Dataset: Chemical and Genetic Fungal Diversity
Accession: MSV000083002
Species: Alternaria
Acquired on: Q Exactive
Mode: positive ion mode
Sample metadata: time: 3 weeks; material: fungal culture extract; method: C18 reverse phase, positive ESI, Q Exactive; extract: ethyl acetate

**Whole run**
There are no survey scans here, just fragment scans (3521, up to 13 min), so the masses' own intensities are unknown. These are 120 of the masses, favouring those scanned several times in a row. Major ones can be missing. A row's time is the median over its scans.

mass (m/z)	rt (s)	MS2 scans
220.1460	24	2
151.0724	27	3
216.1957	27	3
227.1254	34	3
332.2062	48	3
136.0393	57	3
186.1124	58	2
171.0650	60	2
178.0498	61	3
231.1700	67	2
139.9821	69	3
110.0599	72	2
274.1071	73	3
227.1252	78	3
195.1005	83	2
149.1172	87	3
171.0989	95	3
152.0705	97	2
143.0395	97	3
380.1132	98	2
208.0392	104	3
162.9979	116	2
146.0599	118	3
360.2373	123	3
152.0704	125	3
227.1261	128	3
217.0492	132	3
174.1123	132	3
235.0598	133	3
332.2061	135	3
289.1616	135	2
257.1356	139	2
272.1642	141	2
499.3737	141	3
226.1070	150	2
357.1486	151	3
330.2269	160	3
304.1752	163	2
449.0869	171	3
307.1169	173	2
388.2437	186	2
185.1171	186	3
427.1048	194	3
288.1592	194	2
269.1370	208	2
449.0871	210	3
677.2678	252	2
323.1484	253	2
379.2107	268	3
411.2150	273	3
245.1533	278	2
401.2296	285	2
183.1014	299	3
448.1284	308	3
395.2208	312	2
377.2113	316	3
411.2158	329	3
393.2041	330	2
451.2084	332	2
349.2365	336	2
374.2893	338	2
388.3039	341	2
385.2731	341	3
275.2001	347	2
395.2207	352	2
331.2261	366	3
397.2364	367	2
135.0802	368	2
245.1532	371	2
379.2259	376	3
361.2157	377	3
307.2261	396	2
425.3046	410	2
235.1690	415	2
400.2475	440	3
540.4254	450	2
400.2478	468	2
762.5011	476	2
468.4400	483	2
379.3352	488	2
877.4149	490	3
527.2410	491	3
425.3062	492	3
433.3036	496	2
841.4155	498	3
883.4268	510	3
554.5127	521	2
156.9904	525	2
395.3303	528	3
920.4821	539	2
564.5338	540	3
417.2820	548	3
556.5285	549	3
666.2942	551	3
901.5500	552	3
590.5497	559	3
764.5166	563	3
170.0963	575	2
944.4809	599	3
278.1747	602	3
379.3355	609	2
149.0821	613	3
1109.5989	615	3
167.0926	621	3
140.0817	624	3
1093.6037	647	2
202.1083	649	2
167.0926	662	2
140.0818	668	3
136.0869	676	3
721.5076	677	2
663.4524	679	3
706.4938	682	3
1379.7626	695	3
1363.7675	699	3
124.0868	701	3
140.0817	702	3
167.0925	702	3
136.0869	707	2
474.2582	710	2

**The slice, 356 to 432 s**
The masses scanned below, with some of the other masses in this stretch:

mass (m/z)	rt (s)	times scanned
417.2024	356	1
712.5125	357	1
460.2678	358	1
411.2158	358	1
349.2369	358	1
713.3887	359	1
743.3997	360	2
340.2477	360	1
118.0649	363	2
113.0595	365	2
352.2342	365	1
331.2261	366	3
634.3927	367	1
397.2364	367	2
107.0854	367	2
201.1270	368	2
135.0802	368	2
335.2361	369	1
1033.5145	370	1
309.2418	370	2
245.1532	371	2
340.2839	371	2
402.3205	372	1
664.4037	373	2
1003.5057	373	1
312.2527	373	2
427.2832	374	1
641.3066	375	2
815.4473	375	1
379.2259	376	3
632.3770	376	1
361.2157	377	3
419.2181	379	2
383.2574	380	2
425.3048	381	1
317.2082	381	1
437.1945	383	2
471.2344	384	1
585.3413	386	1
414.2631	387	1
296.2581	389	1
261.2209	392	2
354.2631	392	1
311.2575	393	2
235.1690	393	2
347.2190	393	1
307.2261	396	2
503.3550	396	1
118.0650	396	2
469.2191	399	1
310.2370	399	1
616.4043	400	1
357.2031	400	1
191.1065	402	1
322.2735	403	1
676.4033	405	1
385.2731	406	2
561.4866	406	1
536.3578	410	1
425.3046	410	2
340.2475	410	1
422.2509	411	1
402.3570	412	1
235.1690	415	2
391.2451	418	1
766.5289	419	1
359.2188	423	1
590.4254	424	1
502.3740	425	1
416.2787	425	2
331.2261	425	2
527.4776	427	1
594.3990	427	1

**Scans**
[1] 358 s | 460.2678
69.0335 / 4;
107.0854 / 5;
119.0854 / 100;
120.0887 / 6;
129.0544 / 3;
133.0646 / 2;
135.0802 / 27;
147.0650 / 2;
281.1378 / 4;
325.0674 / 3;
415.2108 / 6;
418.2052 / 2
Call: Tentative composition C26H38NO6+. A better scan would help confirm this.
Assigned peaks:
69.0335 C4H5O+
107.0854 C8H11+
119.0854 C9H11+
135.0802 C9H11O+
415.2108 C24H31O6+

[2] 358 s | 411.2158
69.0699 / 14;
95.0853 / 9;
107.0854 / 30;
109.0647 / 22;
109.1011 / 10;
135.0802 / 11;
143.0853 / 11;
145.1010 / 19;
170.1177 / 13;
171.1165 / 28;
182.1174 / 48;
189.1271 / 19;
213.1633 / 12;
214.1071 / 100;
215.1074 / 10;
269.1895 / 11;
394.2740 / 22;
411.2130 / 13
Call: Tentative composition C25H31O5+. A better scan would help confirm this.

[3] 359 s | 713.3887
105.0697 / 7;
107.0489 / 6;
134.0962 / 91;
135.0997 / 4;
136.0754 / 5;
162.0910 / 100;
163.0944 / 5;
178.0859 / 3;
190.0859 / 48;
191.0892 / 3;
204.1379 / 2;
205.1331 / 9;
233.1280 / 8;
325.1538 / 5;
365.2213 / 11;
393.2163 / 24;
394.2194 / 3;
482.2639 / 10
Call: Tentative composition C41H53N4O7+.
Assigned peaks:
105.0697 C8H9+
107.0489 C7H7O+
134.0962 C9H12N+
136.0754 C8H10NO+
162.0910 C10H12NO+
190.0859 C11H12NO2+
205.1331 C12H17N2O+
233.1280 C13H17N2O2+
325.1538 C19H21N2O3+
365.2213 C23H29N2O2+
393.2163 C24H29N2O3+
482.2639 C27H36N3O5+

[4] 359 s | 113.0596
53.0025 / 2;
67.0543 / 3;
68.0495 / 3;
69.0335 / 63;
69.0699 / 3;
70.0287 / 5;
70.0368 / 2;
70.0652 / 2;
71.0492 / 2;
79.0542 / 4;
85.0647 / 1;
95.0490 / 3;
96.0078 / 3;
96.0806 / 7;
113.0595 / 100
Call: Tentatively (Hydroxyethyl)methacrylate, C=C(C)C(=O)OCCO (C6H10O3, [M+H-H2O]+).
Candidates for C6H10O3 [M+H-H2O]+, with the chance of each:
0.67 (Hydroxyethyl)methacrylate, C=C(C)C(=O)OCCO
0.33 something else
Assigned peaks:
67.0543 C5H7+
69.0335 C4H5O+
69.0699 C5H9+
95.0490 C6H7O+
113.0595 precursor

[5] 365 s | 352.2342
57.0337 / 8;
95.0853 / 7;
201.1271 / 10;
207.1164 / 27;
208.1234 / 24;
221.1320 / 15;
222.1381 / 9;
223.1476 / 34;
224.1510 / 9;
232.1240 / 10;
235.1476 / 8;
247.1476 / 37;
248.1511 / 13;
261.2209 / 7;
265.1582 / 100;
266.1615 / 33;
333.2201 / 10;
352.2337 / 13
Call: Low-mass fragments fit 95.0853 C7H11+, 57.0337 C3H5O+.

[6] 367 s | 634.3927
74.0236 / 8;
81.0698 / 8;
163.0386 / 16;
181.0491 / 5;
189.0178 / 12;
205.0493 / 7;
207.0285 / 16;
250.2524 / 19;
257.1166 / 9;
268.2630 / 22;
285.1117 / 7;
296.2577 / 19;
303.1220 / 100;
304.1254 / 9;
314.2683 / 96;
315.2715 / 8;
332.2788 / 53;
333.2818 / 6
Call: Ranked ion formulas (unconfirmed): C35H56NO9+ 0.21. Low-mass fragments fit 81.0698 C6H9+, 74.0236 C2H4NO2+.

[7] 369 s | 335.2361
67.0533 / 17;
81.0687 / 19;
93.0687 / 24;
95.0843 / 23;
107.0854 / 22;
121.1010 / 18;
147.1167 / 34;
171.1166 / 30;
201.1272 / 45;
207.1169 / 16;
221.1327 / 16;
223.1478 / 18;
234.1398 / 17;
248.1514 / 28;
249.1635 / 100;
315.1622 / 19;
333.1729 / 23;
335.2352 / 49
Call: Tentative composition C24H31O+.
Assigned peaks:
67.0533 C5H7+
107.0854 C8H11+
121.1010 C9H13+
147.1167 C11H15+
171.1166 C13H15+
201.1272 C14H17O+
207.1169 C16H15+
221.1327 C17H17+
223.1478 C17H19+
234.1398 C18H18+•
249.1635 C19H21+
335.2352 precursor

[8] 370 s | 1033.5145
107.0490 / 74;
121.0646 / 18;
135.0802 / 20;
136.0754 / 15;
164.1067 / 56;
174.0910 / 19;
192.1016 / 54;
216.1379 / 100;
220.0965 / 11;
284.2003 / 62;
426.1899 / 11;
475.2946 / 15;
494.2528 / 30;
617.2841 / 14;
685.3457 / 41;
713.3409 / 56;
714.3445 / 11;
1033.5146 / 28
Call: Low-mass fragments fit 164.1067 C10H14NO+, 136.0754 C8H10NO+, 135.0802 C9H11O+, 121.0646 C8H9O+, 107.0490 C7H7O+.

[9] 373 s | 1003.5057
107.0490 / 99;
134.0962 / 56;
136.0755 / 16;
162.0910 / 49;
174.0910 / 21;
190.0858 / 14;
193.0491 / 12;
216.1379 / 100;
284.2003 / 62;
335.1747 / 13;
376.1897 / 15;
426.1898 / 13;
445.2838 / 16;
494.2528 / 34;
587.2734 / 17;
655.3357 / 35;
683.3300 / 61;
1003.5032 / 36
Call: Low-mass fragments fit 136.0755 C8H10NO+, 134.0962 C9H12N+, 107.0490 C7H7O+.

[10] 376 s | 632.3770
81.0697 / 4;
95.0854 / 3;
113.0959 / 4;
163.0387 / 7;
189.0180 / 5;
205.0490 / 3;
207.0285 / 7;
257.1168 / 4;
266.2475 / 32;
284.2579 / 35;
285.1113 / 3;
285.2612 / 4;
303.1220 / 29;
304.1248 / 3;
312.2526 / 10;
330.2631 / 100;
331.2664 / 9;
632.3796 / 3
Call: Ranked ion formulas (unconfirmed): C35H54NO9+ 0.11.

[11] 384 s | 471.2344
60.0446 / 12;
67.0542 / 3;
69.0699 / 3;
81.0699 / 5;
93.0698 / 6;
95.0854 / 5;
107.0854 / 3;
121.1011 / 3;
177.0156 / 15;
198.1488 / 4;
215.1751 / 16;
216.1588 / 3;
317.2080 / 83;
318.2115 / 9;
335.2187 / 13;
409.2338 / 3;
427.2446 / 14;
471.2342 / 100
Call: C25H36NaO7+; most likely C25H36O7 as [M+Na]+. No structure assigned.
Assigned peaks:
67.0542 C5H7+
81.0699 C6H9+
93.0698 C7H9+
95.0854 C7H11+
177.0156 C7H6NaO4+
317.2080 C18H30NaO3+
335.2187 C18H32NaO4+
427.2446 C24H36NaO5+
471.2342 precursor

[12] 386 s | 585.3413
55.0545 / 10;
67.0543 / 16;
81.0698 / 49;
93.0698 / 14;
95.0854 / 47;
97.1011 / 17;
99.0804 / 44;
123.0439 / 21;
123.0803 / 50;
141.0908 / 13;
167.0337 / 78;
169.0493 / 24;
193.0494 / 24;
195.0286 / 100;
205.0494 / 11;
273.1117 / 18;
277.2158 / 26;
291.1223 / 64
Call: Tentative composition C34H49O8+.
Assigned peaks:
55.0545 C4H7+
67.0543 C5H7+
81.0698 C6H9+
93.0698 C7H9+
95.0854 C7H11+
97.1011 C7H13+
99.0804 C6H11O+
123.0439 C7H7O2+
123.0803 C8H11O+
141.0908 C8H13O2+
167.0337 C8H7O4+
169.0493 C8H9O4+
193.0494 C10H9O4+
195.0286 C9H7O5+
205.0494 C11H9O4+
273.1117 C16H17O4+
277.2158 C18H29O2+
291.1223 C16H19O5+

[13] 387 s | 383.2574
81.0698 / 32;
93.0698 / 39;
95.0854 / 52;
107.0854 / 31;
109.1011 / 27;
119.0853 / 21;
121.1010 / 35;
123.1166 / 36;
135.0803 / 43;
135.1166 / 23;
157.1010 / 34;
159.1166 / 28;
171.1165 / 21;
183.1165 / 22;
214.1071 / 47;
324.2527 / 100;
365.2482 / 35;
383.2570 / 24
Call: Composition C25H35O3+; not identified further.
Assigned peaks:
81.0698 C6H9+
93.0698 C7H9+
95.0854 C7H11+
107.0854 C8H11+
109.1011 C8H13+
119.0853 C9H11+
121.1010 C9H13+
123.1166 C9H15+
135.0803 C9H11O+
135.1166 C10H15+
157.1010 C12H13+
159.1166 C12H15+
171.1165 C13H15+
183.1165 C14H15+
365.2482 C25H33O2+
383.2570 precursor

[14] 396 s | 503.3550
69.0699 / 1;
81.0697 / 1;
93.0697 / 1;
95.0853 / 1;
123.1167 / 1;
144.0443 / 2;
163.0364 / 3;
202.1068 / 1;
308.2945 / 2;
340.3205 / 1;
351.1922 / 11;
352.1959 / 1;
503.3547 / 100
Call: Tentative composition C25H52NaO8+. This ion alone may not settle the call.

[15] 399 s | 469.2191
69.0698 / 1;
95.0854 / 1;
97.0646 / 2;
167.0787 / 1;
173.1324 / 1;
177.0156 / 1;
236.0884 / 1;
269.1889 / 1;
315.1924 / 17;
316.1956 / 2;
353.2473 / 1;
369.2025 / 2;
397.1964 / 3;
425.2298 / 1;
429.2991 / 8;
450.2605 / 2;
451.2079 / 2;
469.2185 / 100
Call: C25H34NaO7+; most likely C25H34O7 as [M+Na]+. No structure assigned.
Assigned peaks:
69.0698 C5H9+
95.0854 C7H11+
97.0646 C6H9O+
173.1324 C13H17+
177.0156 C7H6NaO4+
269.1889 C19H25O+
315.1924 C18H28NaO3+
369.2025 C21H30NaO4+
425.2298 C24H34NaO5+
451.2079 C25H32NaO6+
469.2185 precursor

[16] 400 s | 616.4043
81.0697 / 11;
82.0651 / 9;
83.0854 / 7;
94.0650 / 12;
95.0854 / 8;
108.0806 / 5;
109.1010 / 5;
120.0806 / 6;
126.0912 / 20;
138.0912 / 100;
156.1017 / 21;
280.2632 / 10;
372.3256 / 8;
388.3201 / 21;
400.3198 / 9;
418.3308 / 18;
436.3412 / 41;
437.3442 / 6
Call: Composition C32H58NO10+; not identified further.
Assigned peaks:
81.0697 C6H9+
82.0651 C5H8N+
83.0854 C6H11+
94.0650 C6H8N+
95.0854 C7H11+
108.0806 C7H10N+
109.1010 C8H13+
120.0806 C8H10N+
126.0912 C7H12NO+
138.0912 C8H12NO+
156.1017 C8H14NO2+
280.2632 C18H34NO+
372.3256 C25H42NO+
388.3201 C25H42NO2+
418.3308 C26H44NO3+
436.3412 C26H46NO4+

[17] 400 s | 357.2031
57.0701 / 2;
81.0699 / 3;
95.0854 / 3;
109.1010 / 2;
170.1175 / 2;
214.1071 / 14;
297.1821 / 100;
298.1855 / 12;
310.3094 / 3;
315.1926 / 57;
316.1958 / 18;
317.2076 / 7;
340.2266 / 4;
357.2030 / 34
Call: Level 3: related to the [M+Na]+ ion of 6-acetyloxy-7-ethenyl-1,4a,7-trimethyl-3,4,4b,5,6,8,10,10a-octahydro-2H-phenanthrene-1-carboxylic acid, C=CC1(C)CC2=CCC3C(C)(C(=O)O)CCCC3(C)C2CC1OC(C)=O, with -C2H2 (-26.0157 Da). Formula C20H30O4, [M+Na]+. Treat the relationship as a lead only.
Assigned peaks:
81.0699 C6H9+
95.0854 C7H11+
109.1010 C8H13+
297.1821 C18H26NaO2+
315.1926 C18H28NaO3+
357.2030 precursor

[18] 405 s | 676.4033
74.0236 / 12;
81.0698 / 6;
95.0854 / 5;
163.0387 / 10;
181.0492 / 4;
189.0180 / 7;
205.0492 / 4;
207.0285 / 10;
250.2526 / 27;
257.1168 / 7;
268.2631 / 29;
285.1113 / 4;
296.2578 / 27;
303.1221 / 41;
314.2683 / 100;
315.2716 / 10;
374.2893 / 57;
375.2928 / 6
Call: Ranked ion formulas (unconfirmed): C37H58NO10+ 0.31. Low-mass fragments fit 81.0698 C6H9+, 74.0236 C2H4NO2+.

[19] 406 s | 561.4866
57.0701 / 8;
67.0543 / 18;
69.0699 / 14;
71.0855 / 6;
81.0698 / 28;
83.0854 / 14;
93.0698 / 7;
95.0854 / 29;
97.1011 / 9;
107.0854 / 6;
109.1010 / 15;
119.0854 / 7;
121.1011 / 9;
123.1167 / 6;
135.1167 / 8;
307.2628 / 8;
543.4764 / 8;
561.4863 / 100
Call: Composition C36H65O4+; not identified further.
Assigned peaks:
57.0701 C4H9+
67.0543 C5H7+
69.0699 C5H9+
71.0855 C5H11+
81.0698 C6H9+
83.0854 C6H11+
93.0698 C7H9+
95.0854 C7H11+
97.1011 C7H13+
107.0854 C8H11+
109.1010 C8H13+
119.0854 C9H11+
121.1011 C9H13+
123.1167 C9H15+
135.1167 C10H15+
307.2628 C20H35O2+
543.4764 C36H63O3+
561.4863 precursor

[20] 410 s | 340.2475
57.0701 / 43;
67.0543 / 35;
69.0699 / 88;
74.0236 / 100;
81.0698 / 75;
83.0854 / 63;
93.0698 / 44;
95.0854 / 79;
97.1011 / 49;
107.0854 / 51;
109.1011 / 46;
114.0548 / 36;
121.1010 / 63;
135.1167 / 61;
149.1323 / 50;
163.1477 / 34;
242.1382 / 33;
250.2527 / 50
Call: Composition C19H34NO4+; not identified further.
Assigned peaks:
57.0701 C4H9+
67.0543 C5H7+
69.0699 C5H9+
74.0236 C2H4NO2+
81.0698 C6H9+
83.0854 C6H11+
93.0698 C7H9+
95.0854 C7H11+
97.1011 C7H13+
107.0854 C8H11+
109.1011 C8H13+
114.0548 C5H8NO2+
121.1010 C9H13+
135.1167 C10H15+
149.1323 C11H17+
163.1477 C12H19+
242.1382 C12H20NO4+
250.2527 C17H32N+

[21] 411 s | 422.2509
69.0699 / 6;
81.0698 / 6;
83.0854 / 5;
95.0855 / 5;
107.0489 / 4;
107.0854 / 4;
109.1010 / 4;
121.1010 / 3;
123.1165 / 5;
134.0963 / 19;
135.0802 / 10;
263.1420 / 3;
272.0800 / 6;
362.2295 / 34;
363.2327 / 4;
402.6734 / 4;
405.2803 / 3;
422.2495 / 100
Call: Tentative composition C21H37NNaO6+. This ion alone may not settle the call.
Assigned peaks:
69.0699 C5H9+
81.0698 C6H9+
83.0854 C6H11+
95.0855 C7H11+
107.0489 C7H7O+
107.0854 C8H11+
109.1010 C8H13+
121.1010 C9H13+
123.1165 C9H15+
134.0963 C9H12N+
135.0802 C9H11O+
362.2295 C19H33NNaO4+
422.2495 precursor

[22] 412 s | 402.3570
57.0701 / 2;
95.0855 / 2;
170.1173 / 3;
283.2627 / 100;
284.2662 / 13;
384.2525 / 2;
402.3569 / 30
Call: Composition C23H48NO4+; not identified further.
Assigned peaks:
283.2627 C18H35O2+
402.3569 precursor

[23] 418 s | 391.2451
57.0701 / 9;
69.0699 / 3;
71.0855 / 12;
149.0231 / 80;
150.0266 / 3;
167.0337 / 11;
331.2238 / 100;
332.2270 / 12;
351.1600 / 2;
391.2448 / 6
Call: C21H36NaO5+; most likely C21H36O5 as [M+Na]+. No structure assigned.
Candidates for C21H36O5 [M+Na]+, with the chance of each:
0.10 1,2r-diacetoxy-4r-hydroxy-n-heptadeca-16-yne, C#CCCCCCCCCCCCC(O)CC(COC(C)=O)OC(C)=O
0.10 [(2R,4R)-2-acetyloxy-1-hydroxyheptadec-16-yn-4-yl] acetate, C#CCCCCCCCCCCCC(CC(CO)OC(C)=O)OC(C)=O
0.04 1,4r-diacetoxy-2r-hydroxy-n-heptadec-16-yne, C#CCCCCCCCCCCCC(CC(O)COC(C)=O)OC(C)=O
0.76 something else
Assigned peaks:
57.0701 C4H9+
71.0855 C5H11+
149.0231 C8H5O3+
167.0337 C8H7O4+
331.2238 C19H32NaO3+
391.2448 precursor

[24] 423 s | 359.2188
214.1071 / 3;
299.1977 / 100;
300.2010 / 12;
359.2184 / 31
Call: C20H32NaO4+; most likely C20H32O4 as [M+Na]+. No structure assigned.
Candidates for C20H32O4 [M+Na]+, with the chance of each:
0.16 8-acetyloxyoctadeca-9,12,15-trienoic acid, CCC=CCC=CCC=CC(CCCCCCC(=O)O)OC(C)=O
0.08 CC(=O)OC1(C)CCC2C3CCC(CC(=O)O)C(C)C3CCC21C
0.08 9-acetyloxyoctadeca-10,12,15-trienoic acid, CCC=CCC=CC=CC(CCCCCCCC(=O)O)OC(C)=O
0.04 CC(=O)OC1CC(C)C2(CCCC(=O)O2)C2(C)CCCC(C)(C)C12
0.64 something else
Assigned peaks:
299.1977 C18H28NaO2+
359.2184 precursor

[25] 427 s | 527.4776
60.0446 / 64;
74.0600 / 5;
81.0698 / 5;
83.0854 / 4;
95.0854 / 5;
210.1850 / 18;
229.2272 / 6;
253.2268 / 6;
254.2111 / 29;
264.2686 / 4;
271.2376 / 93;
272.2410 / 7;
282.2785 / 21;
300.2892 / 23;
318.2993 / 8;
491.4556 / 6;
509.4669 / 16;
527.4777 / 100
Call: Tentative composition C31H63N2O4+.
Assigned peaks:
60.0446 C2H6NO+
74.0600 C3H8NO+
81.0698 C6H9+
83.0854 C6H11+
95.0854 C7H11+
210.1850 C13H24NO+
229.2272 C13H29N2O+
253.2268 C15H29N2O+
254.2111 C15H28NO2+
264.2686 C18H34N+
271.2376 C15H31N2O2+
282.2785 C18H36NO+
300.2892 C18H38NO2+
318.2993 C18H40NO3+
491.4556 C31H59N2O2+
509.4669 C31H61N2O3+
527.4777 precursor

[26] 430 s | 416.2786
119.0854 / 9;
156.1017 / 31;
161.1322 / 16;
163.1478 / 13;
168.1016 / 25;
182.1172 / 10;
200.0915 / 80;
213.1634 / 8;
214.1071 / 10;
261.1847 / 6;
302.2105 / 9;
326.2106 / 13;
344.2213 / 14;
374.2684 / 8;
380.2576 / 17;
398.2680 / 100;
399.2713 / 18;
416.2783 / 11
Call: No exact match. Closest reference: a known compound, CCC(C)c1c(O)c(C(=O)C2C3C(C)CC(C)CC3C=CC2C2(C)OC2C)c(O)n1C ([M+H]+ 430.2952), shifted by -14.0157 (-CH2). Formula C25H37NO4, [M+H]+. Reads as one CH2 fewer (demethylated form or lower homolog). The formula is firmer than the structure.
Assigned peaks:
119.0854 C9H11+
156.1017 C8H14NO2+
161.1322 C12H17+
163.1478 C12H19+
168.1016 C9H14NO2+
182.1172 C10H16NO2+
200.0915 C9H14NO4+
213.1634 C16H21+
214.1071 C10H16NO4+
261.1847 C17H25O2+
302.2105 C19H28NO2+
326.2106 C21H28NO2+
344.2213 C21H30NO3+
374.2684 C23H36NO3+
380.2576 C25H34NO2+
398.2680 C25H36NO3+
416.2783 precursor

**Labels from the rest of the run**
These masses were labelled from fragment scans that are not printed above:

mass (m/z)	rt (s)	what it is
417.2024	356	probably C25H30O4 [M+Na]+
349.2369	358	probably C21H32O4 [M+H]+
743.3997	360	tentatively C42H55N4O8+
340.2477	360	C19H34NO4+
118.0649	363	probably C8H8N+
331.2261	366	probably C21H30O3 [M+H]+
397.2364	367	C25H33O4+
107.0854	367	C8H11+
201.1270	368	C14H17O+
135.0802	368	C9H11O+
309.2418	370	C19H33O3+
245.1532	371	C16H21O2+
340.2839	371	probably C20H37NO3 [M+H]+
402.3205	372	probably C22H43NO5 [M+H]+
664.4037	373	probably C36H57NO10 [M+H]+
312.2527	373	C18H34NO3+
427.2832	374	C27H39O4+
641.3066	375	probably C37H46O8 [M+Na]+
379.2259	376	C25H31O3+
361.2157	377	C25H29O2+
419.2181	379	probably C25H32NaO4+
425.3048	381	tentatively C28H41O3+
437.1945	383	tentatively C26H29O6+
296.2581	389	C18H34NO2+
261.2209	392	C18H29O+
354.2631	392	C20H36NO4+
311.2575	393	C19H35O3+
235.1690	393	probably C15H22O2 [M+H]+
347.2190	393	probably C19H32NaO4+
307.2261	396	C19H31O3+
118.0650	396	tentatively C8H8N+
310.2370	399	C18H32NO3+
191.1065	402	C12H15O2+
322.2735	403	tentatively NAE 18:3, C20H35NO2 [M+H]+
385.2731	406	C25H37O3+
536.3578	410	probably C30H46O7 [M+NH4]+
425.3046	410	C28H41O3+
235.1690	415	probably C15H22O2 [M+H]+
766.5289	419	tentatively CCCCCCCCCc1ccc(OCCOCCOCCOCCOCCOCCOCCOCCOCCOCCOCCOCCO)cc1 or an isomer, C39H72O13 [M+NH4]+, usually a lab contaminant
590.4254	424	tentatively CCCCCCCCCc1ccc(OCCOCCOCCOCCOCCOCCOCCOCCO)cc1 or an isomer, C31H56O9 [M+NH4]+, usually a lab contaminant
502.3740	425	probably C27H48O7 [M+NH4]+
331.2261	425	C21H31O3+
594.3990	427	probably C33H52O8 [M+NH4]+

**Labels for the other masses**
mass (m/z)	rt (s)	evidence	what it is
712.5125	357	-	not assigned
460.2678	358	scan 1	tentatively C26H38NO6+
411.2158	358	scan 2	tentatively C25H31O5+
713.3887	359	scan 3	tentatively C41H53N4O7+
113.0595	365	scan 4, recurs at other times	tentatively (Hydroxyethyl)methacrylate, C6H10O3 [M+H-H2O]+, usually a lab contaminant (perhaps background, or a peak's tail)
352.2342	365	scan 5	not assigned
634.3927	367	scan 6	not assigned
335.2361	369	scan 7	tentatively C24H31O+
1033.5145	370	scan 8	not assigned
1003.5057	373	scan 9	not assigned
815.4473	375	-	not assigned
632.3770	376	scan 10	not assigned
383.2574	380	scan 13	C25H35O3+
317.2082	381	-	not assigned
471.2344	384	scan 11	probably C25H36O7 [M+Na]+
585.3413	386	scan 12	tentatively C34H49O8+
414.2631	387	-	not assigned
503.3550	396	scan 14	tentatively C25H52NaO8+
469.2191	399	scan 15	probably C25H34O7 [M+Na]+
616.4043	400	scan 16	C32H58NO10+
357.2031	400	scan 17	probably C20H30O4 [M+Na]+
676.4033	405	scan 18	not assigned
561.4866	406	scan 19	C36H65O4+
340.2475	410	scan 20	C19H34NO4+
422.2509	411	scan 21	tentatively C21H37NNaO6+
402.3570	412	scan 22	C23H48NO4+
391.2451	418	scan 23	probably C21H36O5 [M+Na]+
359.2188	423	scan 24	probably C20H32O4 [M+Na]+
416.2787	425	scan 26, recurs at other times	probably C25H37NO4 [M+H]+ (perhaps background, or a peak's tail)
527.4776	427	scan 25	tentatively C31H63N2O4+